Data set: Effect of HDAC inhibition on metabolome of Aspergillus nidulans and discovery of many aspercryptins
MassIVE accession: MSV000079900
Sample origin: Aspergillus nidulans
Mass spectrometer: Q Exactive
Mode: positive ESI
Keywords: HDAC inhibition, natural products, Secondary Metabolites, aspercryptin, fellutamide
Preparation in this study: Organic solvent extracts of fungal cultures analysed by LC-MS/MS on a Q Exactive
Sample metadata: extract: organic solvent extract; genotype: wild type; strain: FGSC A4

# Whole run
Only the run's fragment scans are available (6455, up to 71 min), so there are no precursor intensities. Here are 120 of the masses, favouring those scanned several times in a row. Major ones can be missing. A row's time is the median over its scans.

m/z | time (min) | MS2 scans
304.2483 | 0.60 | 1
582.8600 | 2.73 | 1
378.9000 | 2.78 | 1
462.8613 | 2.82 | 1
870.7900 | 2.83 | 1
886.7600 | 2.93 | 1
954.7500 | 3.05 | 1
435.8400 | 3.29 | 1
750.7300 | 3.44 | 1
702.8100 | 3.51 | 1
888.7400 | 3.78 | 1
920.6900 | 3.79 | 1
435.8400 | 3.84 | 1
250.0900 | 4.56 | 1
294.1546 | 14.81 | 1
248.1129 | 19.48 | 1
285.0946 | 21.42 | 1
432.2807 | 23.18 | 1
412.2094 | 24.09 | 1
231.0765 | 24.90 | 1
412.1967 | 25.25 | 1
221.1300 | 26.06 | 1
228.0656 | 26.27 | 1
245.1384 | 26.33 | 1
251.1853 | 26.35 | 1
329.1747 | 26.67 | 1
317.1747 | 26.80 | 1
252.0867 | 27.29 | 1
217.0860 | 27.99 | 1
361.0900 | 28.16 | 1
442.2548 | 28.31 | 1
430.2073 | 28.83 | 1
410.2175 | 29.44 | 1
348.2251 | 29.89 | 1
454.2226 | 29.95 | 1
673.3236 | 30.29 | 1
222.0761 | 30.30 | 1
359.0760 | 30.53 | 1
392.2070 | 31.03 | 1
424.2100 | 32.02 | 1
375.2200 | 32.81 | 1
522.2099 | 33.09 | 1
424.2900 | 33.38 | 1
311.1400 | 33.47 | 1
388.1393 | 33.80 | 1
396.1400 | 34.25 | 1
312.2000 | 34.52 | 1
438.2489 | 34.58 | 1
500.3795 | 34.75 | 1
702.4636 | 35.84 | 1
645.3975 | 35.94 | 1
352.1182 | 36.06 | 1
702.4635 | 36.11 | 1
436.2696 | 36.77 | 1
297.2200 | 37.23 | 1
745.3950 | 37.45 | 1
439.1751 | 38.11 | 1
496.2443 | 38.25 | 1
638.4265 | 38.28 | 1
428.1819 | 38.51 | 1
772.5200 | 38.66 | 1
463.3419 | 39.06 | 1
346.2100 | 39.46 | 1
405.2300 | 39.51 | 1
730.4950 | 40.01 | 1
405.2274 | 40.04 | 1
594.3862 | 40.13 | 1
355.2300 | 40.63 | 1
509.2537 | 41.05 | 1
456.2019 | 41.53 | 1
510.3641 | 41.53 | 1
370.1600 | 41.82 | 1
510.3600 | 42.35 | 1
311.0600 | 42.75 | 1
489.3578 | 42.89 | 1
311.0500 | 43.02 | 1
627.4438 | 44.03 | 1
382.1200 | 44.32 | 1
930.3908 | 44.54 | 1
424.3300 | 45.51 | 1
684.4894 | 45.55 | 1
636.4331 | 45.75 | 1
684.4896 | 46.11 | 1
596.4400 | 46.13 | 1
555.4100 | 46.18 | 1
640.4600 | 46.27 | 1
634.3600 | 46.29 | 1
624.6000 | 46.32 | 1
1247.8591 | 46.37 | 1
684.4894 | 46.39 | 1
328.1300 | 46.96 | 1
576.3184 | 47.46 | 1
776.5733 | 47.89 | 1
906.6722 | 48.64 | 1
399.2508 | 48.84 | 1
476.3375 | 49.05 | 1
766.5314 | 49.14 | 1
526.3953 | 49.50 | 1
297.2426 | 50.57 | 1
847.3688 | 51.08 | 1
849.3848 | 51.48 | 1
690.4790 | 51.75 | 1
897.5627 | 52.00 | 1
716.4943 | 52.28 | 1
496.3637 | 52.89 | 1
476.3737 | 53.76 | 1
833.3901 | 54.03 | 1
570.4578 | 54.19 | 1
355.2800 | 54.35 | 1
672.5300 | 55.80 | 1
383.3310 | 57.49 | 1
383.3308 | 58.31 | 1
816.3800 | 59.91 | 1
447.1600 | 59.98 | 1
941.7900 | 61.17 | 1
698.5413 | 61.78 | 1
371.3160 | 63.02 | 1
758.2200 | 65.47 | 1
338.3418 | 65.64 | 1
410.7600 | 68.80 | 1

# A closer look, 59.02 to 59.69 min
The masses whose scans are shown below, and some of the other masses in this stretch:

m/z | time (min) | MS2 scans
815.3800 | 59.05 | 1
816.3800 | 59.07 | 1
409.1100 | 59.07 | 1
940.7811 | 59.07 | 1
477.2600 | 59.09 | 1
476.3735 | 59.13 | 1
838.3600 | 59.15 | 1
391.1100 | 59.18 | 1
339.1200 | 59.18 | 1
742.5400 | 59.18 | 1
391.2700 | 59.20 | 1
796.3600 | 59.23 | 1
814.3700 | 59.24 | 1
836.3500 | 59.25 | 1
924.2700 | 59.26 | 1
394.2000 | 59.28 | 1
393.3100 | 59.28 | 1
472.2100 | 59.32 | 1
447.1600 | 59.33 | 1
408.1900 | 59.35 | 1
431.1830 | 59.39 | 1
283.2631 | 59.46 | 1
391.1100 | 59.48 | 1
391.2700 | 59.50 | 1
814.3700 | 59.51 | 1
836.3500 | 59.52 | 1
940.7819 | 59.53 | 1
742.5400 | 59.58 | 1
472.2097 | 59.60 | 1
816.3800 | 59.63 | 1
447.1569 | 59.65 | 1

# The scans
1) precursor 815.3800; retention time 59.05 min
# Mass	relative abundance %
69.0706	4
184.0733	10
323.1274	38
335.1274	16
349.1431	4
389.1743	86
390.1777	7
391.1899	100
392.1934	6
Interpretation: Tentative composition C50H55O10+. This ion alone may not settle the call.
Peak formulas, by exact mass:
  391.1899 C25H27O4+
  389.1743 C25H25O4+
  335.1274 C21H19O4+
  323.1274 C20H19O4+

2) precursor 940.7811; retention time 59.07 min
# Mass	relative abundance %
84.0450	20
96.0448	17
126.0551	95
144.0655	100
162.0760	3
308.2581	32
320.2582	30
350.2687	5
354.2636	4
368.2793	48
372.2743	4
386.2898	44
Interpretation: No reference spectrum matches. Formula: undetermined. By mass alone: 144.0655 C6H10NO3+, 96.0448 C5H6NO+, 84.0450 C4H6NO+.

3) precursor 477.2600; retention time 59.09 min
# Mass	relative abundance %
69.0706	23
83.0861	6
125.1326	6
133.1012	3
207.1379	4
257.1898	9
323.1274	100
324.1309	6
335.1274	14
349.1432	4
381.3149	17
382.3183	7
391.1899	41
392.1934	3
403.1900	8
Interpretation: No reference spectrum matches. Formula candidates: C23H42O8P+, score 0.28. By mass alone: 125.1326 C9H17+, 83.0861 C6H11+, 69.0706 C5H9+.

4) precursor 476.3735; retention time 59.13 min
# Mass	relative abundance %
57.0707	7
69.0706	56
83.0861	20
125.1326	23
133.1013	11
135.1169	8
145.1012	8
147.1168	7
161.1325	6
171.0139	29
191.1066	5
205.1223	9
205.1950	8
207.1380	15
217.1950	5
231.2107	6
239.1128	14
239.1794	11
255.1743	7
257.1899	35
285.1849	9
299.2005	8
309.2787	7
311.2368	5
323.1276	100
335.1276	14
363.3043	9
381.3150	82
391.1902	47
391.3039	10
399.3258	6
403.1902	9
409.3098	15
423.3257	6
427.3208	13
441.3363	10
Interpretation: C29H50NO4+; most likely C29H46O4 as [M+NH4]+. No structure assigned. Likely class: Steroids and steroid derivatives.
Peak formulas, by exact mass:
  441.3363 C29H45O3+ loss of H2O + NH3
  427.3208 C28H43O3+
  423.3257 C29H43O2+ loss of 2 H2O + NH3
  409.3098 C28H41O2+
  399.3258 C27H43O2+ loss of C2H7NO2
  381.3150 C27H41O+
  363.3043 C27H39+
  309.2787 C20H37O2+ loss of C9H13NO2
  257.1899 C18H25O+
  255.1743 C18H23O+
  239.1794 C18H23+
  231.2107 C17H27+
  217.1950 C16H25+
  207.1380 C13H19O2+
  205.1950 C15H25+
  205.1223 C13H17O2+
  191.1066 C12H15O2+
  161.1325 C12H17+
  147.1168 C11H15+
  145.1012 C11H13+
  135.1169 C10H15+
  133.1013 C10H13+
  125.1326 C9H17+
  83.0861 C6H11+
  69.0706 C5H9+
  57.0707 C4H9+

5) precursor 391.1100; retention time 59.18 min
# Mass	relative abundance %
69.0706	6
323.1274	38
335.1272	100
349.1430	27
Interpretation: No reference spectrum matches. Formula candidates: C23H20O4P+, score 0.62. Top candidate: [M+H]+ of C23H19O4P. By mass alone: 69.0706 C5H9+.

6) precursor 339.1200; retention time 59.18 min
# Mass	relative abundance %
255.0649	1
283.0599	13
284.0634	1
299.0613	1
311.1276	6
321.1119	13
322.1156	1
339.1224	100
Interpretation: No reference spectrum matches. Formula candidates: C18H20NaO5+, score 0.74. Top candidate: [M+Na]+ of C18H20O5. Assuming C18H20NaO5+: fragments: 321.1119 C18H18NaO4+, 311.1276 C17H20NaO4+, 283.0599 C14H12NaO5+, 255.0649 C15H11O4+.

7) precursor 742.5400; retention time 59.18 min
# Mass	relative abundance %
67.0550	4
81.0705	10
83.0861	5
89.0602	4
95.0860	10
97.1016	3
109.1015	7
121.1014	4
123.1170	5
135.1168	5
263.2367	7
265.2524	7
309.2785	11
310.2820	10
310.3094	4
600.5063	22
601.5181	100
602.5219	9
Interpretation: [M+H]+ of PE 36:3, C41H76NO8P (rule-based lipid annotation). Sum composition; the individual chains are not resolved.
Peak formulas, by exact mass:
  601.5181 C39H69O4+ loss of C2H8NO4P
  309.2785 C20H37O2+
  265.2524 C18H33O+
  263.2367 C18H31O+
  135.1168 C10H15+
  123.1170 C9H15+
  121.1014 C9H13+
  109.1015 C8H13+
  95.0860 C7H11+
  83.0861 C6H11+
  81.0705 C6H9+
  67.0550 C5H7+

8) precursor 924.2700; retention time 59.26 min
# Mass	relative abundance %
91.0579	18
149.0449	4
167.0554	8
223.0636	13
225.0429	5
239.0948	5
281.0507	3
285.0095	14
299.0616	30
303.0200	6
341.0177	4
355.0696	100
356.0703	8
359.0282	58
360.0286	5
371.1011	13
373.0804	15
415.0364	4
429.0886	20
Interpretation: Reads as siloxane background ion.

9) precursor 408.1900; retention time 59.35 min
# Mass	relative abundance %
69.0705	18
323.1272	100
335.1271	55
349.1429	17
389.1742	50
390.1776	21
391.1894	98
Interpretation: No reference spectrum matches. Formula candidates: C23H26N3O4+, score 0.14. By mass alone: 69.0705 C5H9+.

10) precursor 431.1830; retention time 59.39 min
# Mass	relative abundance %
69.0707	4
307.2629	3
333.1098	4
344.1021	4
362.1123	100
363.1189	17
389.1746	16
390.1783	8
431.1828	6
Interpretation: C25H28NaO5+; most likely C25H28O5 as [M+Na]+. No structure assigned.
Peak formulas, by exact mass:
  431.1828 C25H28NaO5+ precursor
  389.1746 C23H26NaO4+ loss of C2H2O
  362.1123 C20H19NaO5+•
  333.1098 C19H18NaO4+ loss of C6H10O
Possible structures for C25H28O5 [M+Na]+ (probability):
  Emericellin, CC(C)=CCOc1c(C)cc2oc3c(CC=C(C)C)ccc(O)c3c(=O)c2c1CO: 0.10
  Tenellone D, CC(C)=CCOc1cc(C)cc(C(=O)c2c(CC=C(C)C)ccc(O)c2C=O)c1O: 0.10
  Tenellone M, CC(C)=CCOc1cc(C)c2c(c1O)C(=O)c1c(CC=C(C)C)ccc(O)c1CO2: 0.07
  Isoemericellin, CC(C)=CCOc1c(C)cc2oc3ccc(CC=C(C)C)c(O)c3c(=O)c2c1CO: 0.07
  CC(C)=CCC12CC=C(C)COc3cccc(CO)c3C(O)=C(C(=O)C=C1C)C2=O: 0.03
  other: 0.63

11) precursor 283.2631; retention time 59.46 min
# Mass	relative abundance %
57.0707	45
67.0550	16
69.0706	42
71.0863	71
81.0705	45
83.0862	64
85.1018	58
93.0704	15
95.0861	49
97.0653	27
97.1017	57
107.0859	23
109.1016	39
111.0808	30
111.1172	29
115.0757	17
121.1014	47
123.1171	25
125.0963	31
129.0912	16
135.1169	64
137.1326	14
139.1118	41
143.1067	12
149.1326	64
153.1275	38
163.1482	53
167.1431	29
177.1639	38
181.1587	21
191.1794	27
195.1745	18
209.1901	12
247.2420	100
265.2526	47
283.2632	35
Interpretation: The ion is C18H35O2+.
Peak formulas, by exact mass:
  283.2632 C18H35O2+ precursor
  265.2526 C18H33O+ loss of H2O
  247.2420 C18H31+ loss of 2 H2O
  209.1901 C14H25O+ loss of C4H10O
  195.1745 C13H23O+ loss of C5H12O
  181.1587 C12H21O+ loss of C6H14O
  167.1431 C11H19O+ loss of C7H16O
  153.1275 C10H17O+ loss of C8H18O
  149.1326 C11H17+
  143.1067 C8H15O2+ loss of C10H20
  139.1118 C9H15O+ loss of C9H20O
  137.1326 C10H17+ loss of C8H18O2
  135.1169 C10H15+
  129.0912 C7H13O2+ loss of C11H22
  125.0963 C8H13O+ loss of C10H22O
  123.1171 C9H15+ loss of C9H20O2
  121.1014 C9H13+
  115.0757 C6H11O2+ loss of C12H24
  111.1172 C8H15+ loss of C10H20O2
  111.0808 C7H11O+ loss of C11H24O
  109.1016 C8H13+ loss of C10H22O2
  107.0859 C8H11+
  97.1017 C7H13+ loss of C11H22O2
  97.0653 C6H9O+ loss of C12H26O
  95.0861 C7H11+ loss of C11H24O2
  93.0704 C7H9+
  85.1018 C6H13+ loss of C12H22O2
  83.0862 C6H11+
  81.0705 C6H9+
  71.0863 C5H11+
  69.0706 C5H9+
  67.0550 C5H7+
  57.0707 C4H9+

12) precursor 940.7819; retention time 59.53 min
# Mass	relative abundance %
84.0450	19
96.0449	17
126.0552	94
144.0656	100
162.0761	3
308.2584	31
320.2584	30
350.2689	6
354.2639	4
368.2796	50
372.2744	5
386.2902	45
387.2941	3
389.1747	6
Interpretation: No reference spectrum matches. Formula: undetermined. By mass alone: 144.0656 C6H10NO3+, 96.0449 C5H6NO+, 84.0450 C4H6NO+.

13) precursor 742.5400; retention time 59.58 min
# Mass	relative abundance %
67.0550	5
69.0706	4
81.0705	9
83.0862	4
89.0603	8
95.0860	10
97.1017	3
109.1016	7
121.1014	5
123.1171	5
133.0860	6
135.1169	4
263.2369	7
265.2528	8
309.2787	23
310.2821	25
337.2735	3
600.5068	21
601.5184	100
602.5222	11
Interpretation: [M+H]+ of PE 36:3, C41H76NO8P (rule-based lipid annotation). Only the total of carbons and double bonds is known.
Peak formulas, by exact mass:
  601.5184 C39H69O4+ loss of C2H8NO4P
  309.2787 C20H37O2+
  265.2528 C18H33O+
  263.2369 C18H31O+
  135.1169 C10H15+
  123.1171 C9H15+
  121.1014 C9H13+
  109.1016 C8H13+
  95.0860 C7H11+
  83.0862 C6H11+
  81.0705 C6H9+
  67.0550 C5H7+

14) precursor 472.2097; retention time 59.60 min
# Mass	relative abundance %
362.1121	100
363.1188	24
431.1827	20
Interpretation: Tentative composition C27H31NNaO5+. This ion alone may not settle the call.
Peak formulas, by exact mass:
  431.1827 C25H28NaO5+ loss of C2H3N
  362.1121 C20H19NaO5+•

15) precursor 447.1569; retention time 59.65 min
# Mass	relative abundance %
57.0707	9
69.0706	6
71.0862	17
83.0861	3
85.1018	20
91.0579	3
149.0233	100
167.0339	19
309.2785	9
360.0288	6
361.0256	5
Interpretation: C25H28KO5+; most likely C25H28O5 as [M+K]+. No structure assigned. This ion alone may not settle the call.
Peak formulas, by exact mass:
  167.0339 C8H7O4+
  149.0233 C8H5O3+
  85.1018 C6H13+
  71.0862 C5H11+
  69.0706 C5H9+
  57.0707 C4H9+

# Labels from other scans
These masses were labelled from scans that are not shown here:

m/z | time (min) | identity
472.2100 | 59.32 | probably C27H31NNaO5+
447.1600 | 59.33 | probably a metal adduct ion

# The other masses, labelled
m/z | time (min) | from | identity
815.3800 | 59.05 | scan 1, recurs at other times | tentatively C50H55O10+ (perhaps background, or a peak's tail)
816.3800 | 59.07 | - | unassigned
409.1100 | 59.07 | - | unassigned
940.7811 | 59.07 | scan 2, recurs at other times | unassigned (perhaps background, or a peak's tail)
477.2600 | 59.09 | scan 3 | unassigned
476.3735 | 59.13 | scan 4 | probably C29H46O4 [M+NH4]+
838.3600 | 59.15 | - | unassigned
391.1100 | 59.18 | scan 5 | unassigned
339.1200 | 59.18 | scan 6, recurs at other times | unassigned (perhaps background, or a peak's tail)
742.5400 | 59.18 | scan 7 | PE 36:3, C41H76NO8P [M+H]+
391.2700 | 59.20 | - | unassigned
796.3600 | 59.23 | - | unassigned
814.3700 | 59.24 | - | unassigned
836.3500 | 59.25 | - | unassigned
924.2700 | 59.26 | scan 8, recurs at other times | probably a siloxane background ion (perhaps background, or a peak's tail)
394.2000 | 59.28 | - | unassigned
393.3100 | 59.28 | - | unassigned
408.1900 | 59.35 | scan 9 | unassigned
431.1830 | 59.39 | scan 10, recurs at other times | probably C25H28O5 [M+Na]+ (perhaps background, or a peak's tail)
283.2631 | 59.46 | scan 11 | C18H35O2+
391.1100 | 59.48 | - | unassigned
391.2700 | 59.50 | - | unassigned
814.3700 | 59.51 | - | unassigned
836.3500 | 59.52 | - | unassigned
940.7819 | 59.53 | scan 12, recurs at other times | unassigned (perhaps background, or a peak's tail)
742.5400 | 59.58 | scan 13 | PE 36:3, C41H76NO8P [M+H]+
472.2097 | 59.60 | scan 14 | tentatively C27H31NNaO5+
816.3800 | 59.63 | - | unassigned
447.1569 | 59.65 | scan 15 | probably C25H28O5 [M+K]+